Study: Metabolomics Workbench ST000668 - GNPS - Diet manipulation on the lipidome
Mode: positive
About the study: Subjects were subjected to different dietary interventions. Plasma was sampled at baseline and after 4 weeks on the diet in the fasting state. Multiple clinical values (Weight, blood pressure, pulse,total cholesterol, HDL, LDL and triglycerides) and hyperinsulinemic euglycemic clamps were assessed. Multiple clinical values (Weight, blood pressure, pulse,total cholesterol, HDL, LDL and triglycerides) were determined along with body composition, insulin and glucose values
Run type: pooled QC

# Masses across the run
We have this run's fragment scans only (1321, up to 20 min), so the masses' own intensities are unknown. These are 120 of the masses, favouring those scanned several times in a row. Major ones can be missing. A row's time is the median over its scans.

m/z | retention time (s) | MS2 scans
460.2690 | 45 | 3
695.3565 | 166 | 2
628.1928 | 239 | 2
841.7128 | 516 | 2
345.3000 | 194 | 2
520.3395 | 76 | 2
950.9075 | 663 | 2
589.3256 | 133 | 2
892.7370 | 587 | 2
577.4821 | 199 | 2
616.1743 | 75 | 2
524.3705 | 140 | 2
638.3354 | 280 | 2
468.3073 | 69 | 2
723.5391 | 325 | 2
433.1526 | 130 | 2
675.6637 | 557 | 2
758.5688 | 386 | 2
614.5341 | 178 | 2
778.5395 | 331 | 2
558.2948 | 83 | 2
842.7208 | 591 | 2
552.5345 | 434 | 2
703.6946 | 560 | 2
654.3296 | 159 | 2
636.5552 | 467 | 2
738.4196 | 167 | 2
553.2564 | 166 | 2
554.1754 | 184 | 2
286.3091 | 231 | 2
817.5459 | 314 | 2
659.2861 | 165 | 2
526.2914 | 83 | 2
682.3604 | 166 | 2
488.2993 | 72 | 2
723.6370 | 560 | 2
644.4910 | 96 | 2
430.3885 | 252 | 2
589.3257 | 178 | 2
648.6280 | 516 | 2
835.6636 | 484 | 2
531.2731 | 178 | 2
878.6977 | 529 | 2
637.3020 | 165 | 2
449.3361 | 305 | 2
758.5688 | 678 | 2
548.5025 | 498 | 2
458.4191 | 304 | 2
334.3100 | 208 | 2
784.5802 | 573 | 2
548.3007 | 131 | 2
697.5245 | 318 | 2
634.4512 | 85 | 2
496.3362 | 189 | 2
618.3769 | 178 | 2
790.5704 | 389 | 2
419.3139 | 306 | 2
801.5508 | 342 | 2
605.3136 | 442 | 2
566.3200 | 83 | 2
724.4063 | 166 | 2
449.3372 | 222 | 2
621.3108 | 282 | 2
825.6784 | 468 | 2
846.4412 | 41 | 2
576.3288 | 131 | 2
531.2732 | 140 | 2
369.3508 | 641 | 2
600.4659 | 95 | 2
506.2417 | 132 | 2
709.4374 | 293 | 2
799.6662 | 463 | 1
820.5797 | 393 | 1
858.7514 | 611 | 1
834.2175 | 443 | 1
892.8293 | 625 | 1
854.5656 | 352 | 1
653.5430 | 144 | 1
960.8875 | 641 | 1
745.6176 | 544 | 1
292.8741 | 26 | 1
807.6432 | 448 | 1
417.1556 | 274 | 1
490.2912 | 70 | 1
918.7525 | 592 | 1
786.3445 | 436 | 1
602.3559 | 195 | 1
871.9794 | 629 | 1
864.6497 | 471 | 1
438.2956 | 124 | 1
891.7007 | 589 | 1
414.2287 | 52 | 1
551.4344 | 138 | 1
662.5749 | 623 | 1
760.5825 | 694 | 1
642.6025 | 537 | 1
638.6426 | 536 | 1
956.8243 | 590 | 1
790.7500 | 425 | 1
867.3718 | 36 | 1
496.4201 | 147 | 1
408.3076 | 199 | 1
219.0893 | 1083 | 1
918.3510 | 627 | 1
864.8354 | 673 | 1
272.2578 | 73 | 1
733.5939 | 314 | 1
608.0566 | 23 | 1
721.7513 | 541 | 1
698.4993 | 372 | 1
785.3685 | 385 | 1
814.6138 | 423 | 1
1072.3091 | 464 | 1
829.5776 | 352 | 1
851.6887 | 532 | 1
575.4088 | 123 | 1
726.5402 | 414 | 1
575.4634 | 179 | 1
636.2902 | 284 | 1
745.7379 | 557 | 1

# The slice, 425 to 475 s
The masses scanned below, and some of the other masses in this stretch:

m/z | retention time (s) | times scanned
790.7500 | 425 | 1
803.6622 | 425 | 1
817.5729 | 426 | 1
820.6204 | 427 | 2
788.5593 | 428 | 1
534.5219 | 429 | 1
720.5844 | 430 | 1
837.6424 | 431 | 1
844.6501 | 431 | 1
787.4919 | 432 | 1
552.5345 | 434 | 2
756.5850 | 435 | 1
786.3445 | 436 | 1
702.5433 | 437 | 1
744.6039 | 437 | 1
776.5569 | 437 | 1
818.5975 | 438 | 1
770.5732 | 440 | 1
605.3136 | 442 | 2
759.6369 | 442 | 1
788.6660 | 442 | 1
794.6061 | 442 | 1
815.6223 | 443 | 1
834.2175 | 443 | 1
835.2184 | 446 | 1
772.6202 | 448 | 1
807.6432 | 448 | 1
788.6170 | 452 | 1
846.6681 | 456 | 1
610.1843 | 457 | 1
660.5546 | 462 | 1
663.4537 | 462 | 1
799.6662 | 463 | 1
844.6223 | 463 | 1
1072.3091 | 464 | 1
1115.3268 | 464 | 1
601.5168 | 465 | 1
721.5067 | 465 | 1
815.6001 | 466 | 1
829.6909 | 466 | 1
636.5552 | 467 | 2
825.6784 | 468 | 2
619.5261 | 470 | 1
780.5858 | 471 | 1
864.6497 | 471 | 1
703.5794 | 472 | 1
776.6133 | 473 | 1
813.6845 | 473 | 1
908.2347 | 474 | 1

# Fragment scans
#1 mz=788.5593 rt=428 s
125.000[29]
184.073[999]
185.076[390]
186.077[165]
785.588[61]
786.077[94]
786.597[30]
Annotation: [M+H]+ of PC O-38:8, C46H78NO7P (rule-based lipid annotation). Sum composition; the individual chains are not resolved.
Annotated peaks: 184.073 C5H15NO4P+

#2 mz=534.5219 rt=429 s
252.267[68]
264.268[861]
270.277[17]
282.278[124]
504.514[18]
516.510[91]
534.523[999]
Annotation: Composition C35H68NO2+; not identified further. Confidence 1.00.
Annotated peaks: 252.267 C17H34N+; 264.268 C18H34N+; 282.278 C18H36NO+; 516.510 C35H66NO+; 534.523 precursor

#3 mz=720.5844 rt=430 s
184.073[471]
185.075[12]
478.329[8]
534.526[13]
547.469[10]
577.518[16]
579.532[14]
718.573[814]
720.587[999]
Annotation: Level 3: PC O-32:0 | C40H82NO7P | [M+H]+.
Annotated peaks: 184.073 C5H15NO4P+; 720.587 precursor

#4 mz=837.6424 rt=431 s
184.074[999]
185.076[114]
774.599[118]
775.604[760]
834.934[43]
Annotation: Ion formula probably C48H90N2O7P+. This scan alone may not settle the call. Confidence 0.64.
Annotated peaks: 184.074 C5H15NO4P+; 774.599 C46H83N2O5P+•; 775.604 C47H84O6P+

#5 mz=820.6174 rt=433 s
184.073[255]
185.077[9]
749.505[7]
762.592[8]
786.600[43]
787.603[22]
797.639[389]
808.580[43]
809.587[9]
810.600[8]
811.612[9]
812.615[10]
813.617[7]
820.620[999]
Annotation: [M+H]+ of PC O-40:6, C48H86NO7P (rule-based lipid annotation).
Annotated peaks: 184.073 C5H15NO4P+; 820.620 precursor

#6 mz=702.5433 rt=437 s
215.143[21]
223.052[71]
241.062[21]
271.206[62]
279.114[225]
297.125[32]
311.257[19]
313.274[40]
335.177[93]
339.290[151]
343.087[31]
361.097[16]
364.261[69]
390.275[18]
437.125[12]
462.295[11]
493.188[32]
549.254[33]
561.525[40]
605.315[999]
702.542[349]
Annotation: Composition C39H77NO7P+; not identified further. Much of the strong signal is not assigned to this ion.

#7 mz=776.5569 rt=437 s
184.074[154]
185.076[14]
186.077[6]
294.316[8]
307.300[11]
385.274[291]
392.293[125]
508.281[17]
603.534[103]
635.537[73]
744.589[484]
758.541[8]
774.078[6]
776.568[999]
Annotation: Composition C45H79NO7P+; not identified further. Confidence 0.98.
Annotated peaks: 184.074 C5H15NO4P+; 385.274 C25H37O3+; 603.534 C39H71O4+

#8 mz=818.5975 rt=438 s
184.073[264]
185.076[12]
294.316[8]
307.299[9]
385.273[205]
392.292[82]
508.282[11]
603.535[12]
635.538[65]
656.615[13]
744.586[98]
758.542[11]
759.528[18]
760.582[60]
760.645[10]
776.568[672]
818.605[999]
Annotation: Ion formula probably C48H85NO7P+. This scan alone may not settle the call. Confidence 0.72.
Annotated peaks: 184.073 C5H15NO4P+; 776.568 C46H81O7P+•; 818.605 precursor

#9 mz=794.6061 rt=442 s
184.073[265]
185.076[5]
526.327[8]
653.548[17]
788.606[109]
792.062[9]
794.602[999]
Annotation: Lipid: PC O-38:5 (C46H84NO7P, [M+H]+). Only the total of carbons and double bonds is known.
Annotated peaks: 184.073 C5H15NO4P+; 794.602 precursor

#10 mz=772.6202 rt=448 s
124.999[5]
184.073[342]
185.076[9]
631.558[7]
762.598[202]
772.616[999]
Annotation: [M+H]+ of PC O-36:2, C44H86NO7P (rule-based lipid annotation). Only the total of carbons and double bonds is known.
Annotated peaks: 184.073 C5H15NO4P+; 772.616 precursor

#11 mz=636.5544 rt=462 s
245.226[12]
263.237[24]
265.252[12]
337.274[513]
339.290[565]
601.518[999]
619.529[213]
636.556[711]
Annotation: [M+NH4]+ of DG 18:1_18:2, C39H70O5 (rule-based lipid annotation). Chain lengths come from the fragments; sn-positions and double-bond positions are open.
Annotated peaks: 337.274 C21H37O3+; 339.290 C21H39O3+; 601.518 C39H69O4+; 619.529 C39H71O5+; 636.556 precursor

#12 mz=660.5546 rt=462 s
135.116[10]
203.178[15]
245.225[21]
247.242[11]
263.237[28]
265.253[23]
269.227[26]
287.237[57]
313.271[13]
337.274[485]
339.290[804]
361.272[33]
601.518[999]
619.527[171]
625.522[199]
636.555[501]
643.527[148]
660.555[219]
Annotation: Composition C41H74NO5+; not identified further. Confidence 1.00. Likely class: Glycerolipids.
Annotated peaks: 287.237 C20H31O+; 337.274 C21H37O3+; 339.290 C21H39O3+; 601.518 C39H69O4+; 619.527 C39H71O5+; 625.522 C41H69O4+; 643.527 C41H71O5+; 660.555 precursor

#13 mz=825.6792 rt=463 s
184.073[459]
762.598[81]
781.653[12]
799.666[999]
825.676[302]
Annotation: Tentatively the lipid SM 43:3;O2 (C48H93N2O6P, [M+H]+). This scan alone may not settle the call. Confidence 0.66.
Annotated peaks: 184.073 C5H15NO4P+; 799.666 C46H92N2O6P+; 825.676 precursor

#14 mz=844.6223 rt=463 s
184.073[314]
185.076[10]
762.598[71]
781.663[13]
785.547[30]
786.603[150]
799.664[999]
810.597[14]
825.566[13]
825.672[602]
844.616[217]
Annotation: Ion formula probably C48H88NNaO7P+. This ion alone may not settle the call. Much of the strong signal is not assigned to this ion.

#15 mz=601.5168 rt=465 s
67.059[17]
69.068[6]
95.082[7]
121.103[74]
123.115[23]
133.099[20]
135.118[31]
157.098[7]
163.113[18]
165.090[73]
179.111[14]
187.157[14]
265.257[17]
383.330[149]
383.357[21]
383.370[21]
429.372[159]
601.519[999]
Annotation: Ion formula probably C39H69O4+. Confidence 0.74.
Annotated peaks: 165.090 C10H13O2+; 383.330 C27H43O+; 383.370 C28H47+; 429.372 C29H49O2+; 601.519 precursor

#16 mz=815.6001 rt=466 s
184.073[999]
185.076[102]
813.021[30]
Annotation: Tentatively the lipid SM 43:8;O2 (C48H83N2O6P, [M+H]+). Confidence 0.64.
Annotated peaks: 184.073 C5H15NO4P+

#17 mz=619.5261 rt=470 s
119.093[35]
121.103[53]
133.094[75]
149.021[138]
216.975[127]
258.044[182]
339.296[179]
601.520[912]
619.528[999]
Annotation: Appears at about the same time as scan 11, and the two masses fit one molecule, C39H70O5, as [M+NH4]+ there and [M+H]+ here. That would make the ion C39H71O5+.
Annotated peaks: 601.520 C39H69O4+; 619.528 precursor

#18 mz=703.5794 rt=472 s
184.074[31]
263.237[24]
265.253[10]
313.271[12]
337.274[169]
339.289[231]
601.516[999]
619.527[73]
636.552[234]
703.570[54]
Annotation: Tentative formulas, best first: C39H79N2O8+ 0.20.

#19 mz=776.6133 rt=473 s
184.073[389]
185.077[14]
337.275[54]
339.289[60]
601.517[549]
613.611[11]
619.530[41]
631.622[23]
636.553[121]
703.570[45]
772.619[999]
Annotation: Ion formula probably C43H87NO8P+. Confidence 0.72.
Annotated peaks: 184.073 C5H15NO4P+; 337.275 C21H37O3+; 339.289 C21H39O3+; 636.553 C39H74NO5+

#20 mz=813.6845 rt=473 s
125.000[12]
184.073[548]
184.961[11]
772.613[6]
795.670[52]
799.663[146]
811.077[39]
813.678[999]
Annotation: SM 42:2;O2, C47H93N2O6P, [M+H]+; sphingomyelin by its class-specific fragments. Only the total of carbons and double bonds is known.
Annotated peaks: 184.073 C5H15NO4P+; 795.670 C47H92N2O5P+; 799.663 C46H92N2O6P+; 813.678 precursor

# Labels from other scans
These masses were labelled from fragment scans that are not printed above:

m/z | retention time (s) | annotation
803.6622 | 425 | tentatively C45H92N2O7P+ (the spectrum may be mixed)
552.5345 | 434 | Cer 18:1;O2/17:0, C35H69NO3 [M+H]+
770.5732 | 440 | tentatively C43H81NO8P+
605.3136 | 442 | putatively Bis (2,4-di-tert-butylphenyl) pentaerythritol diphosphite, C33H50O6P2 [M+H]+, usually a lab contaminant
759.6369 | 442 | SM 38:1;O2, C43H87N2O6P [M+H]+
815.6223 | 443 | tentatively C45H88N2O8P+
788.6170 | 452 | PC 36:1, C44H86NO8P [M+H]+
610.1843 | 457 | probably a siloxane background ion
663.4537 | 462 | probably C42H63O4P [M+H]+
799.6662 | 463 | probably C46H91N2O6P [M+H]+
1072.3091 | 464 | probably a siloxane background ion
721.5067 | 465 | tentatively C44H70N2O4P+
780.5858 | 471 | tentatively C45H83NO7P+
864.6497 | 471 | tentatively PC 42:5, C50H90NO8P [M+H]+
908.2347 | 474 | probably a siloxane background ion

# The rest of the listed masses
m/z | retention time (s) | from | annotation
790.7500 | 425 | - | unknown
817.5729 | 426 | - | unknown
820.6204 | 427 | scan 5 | PC O-40:6, C48H86NO7P [M+H]+
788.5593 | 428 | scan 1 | PC O-38:8, C46H78NO7P [M+H]+
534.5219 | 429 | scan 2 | C35H68NO2+
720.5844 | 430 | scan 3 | PC O-32:0, C40H82NO7P [M+H]+
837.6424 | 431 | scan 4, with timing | probably [M+NH4]+ of the molecule that gives 820.6204 (PC O-40:6)
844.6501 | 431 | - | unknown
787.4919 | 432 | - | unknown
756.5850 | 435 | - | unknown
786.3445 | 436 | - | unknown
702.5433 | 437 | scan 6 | probably C39H77NO7P+ (the spectrum may be mixed)
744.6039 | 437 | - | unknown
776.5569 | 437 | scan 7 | C45H79NO7P+
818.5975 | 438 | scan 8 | tentatively C48H85NO7P+
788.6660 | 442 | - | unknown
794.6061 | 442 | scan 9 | PC O-38:5, C46H84NO7P [M+H]+
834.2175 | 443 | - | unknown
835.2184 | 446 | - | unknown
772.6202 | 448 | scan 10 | PC O-36:2, C44H86NO7P [M+H]+
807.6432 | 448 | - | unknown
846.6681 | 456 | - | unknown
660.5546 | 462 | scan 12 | C41H74NO5+
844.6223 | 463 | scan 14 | tentatively C48H88NNaO7P+ (the spectrum may be mixed)
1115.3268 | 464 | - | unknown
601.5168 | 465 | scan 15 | tentatively C39H69O4+
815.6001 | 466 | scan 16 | tentatively SM 43:8;O2, C48H83N2O6P [M+H]+
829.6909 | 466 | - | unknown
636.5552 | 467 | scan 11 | DG 18:1_18:2, C39H70O5 [M+NH4]+
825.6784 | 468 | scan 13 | tentatively SM 43:3;O2, C48H93N2O6P [M+H]+
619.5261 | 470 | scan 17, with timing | probably [M+H]+ of the molecule that gives 636.5552 (DG 18:1_18:2)
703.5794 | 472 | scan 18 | unknown
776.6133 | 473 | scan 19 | tentatively C43H87NO8P+
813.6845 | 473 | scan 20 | SM 42:2;O2, C47H93N2O6P [M+H]+

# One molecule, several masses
- At 427 s, 2 masses probably come from one molecule, PC O-40:6 (C48H86NO7P): 820.6204 [M+H]+ and 837.6424 [M+NH4]+.
- At 467 s, 2 masses probably come from one molecule, DG 18:1_18:2 (C39H70O5): 636.5552 [M+NH4]+ and 619.5261 [M+H]+.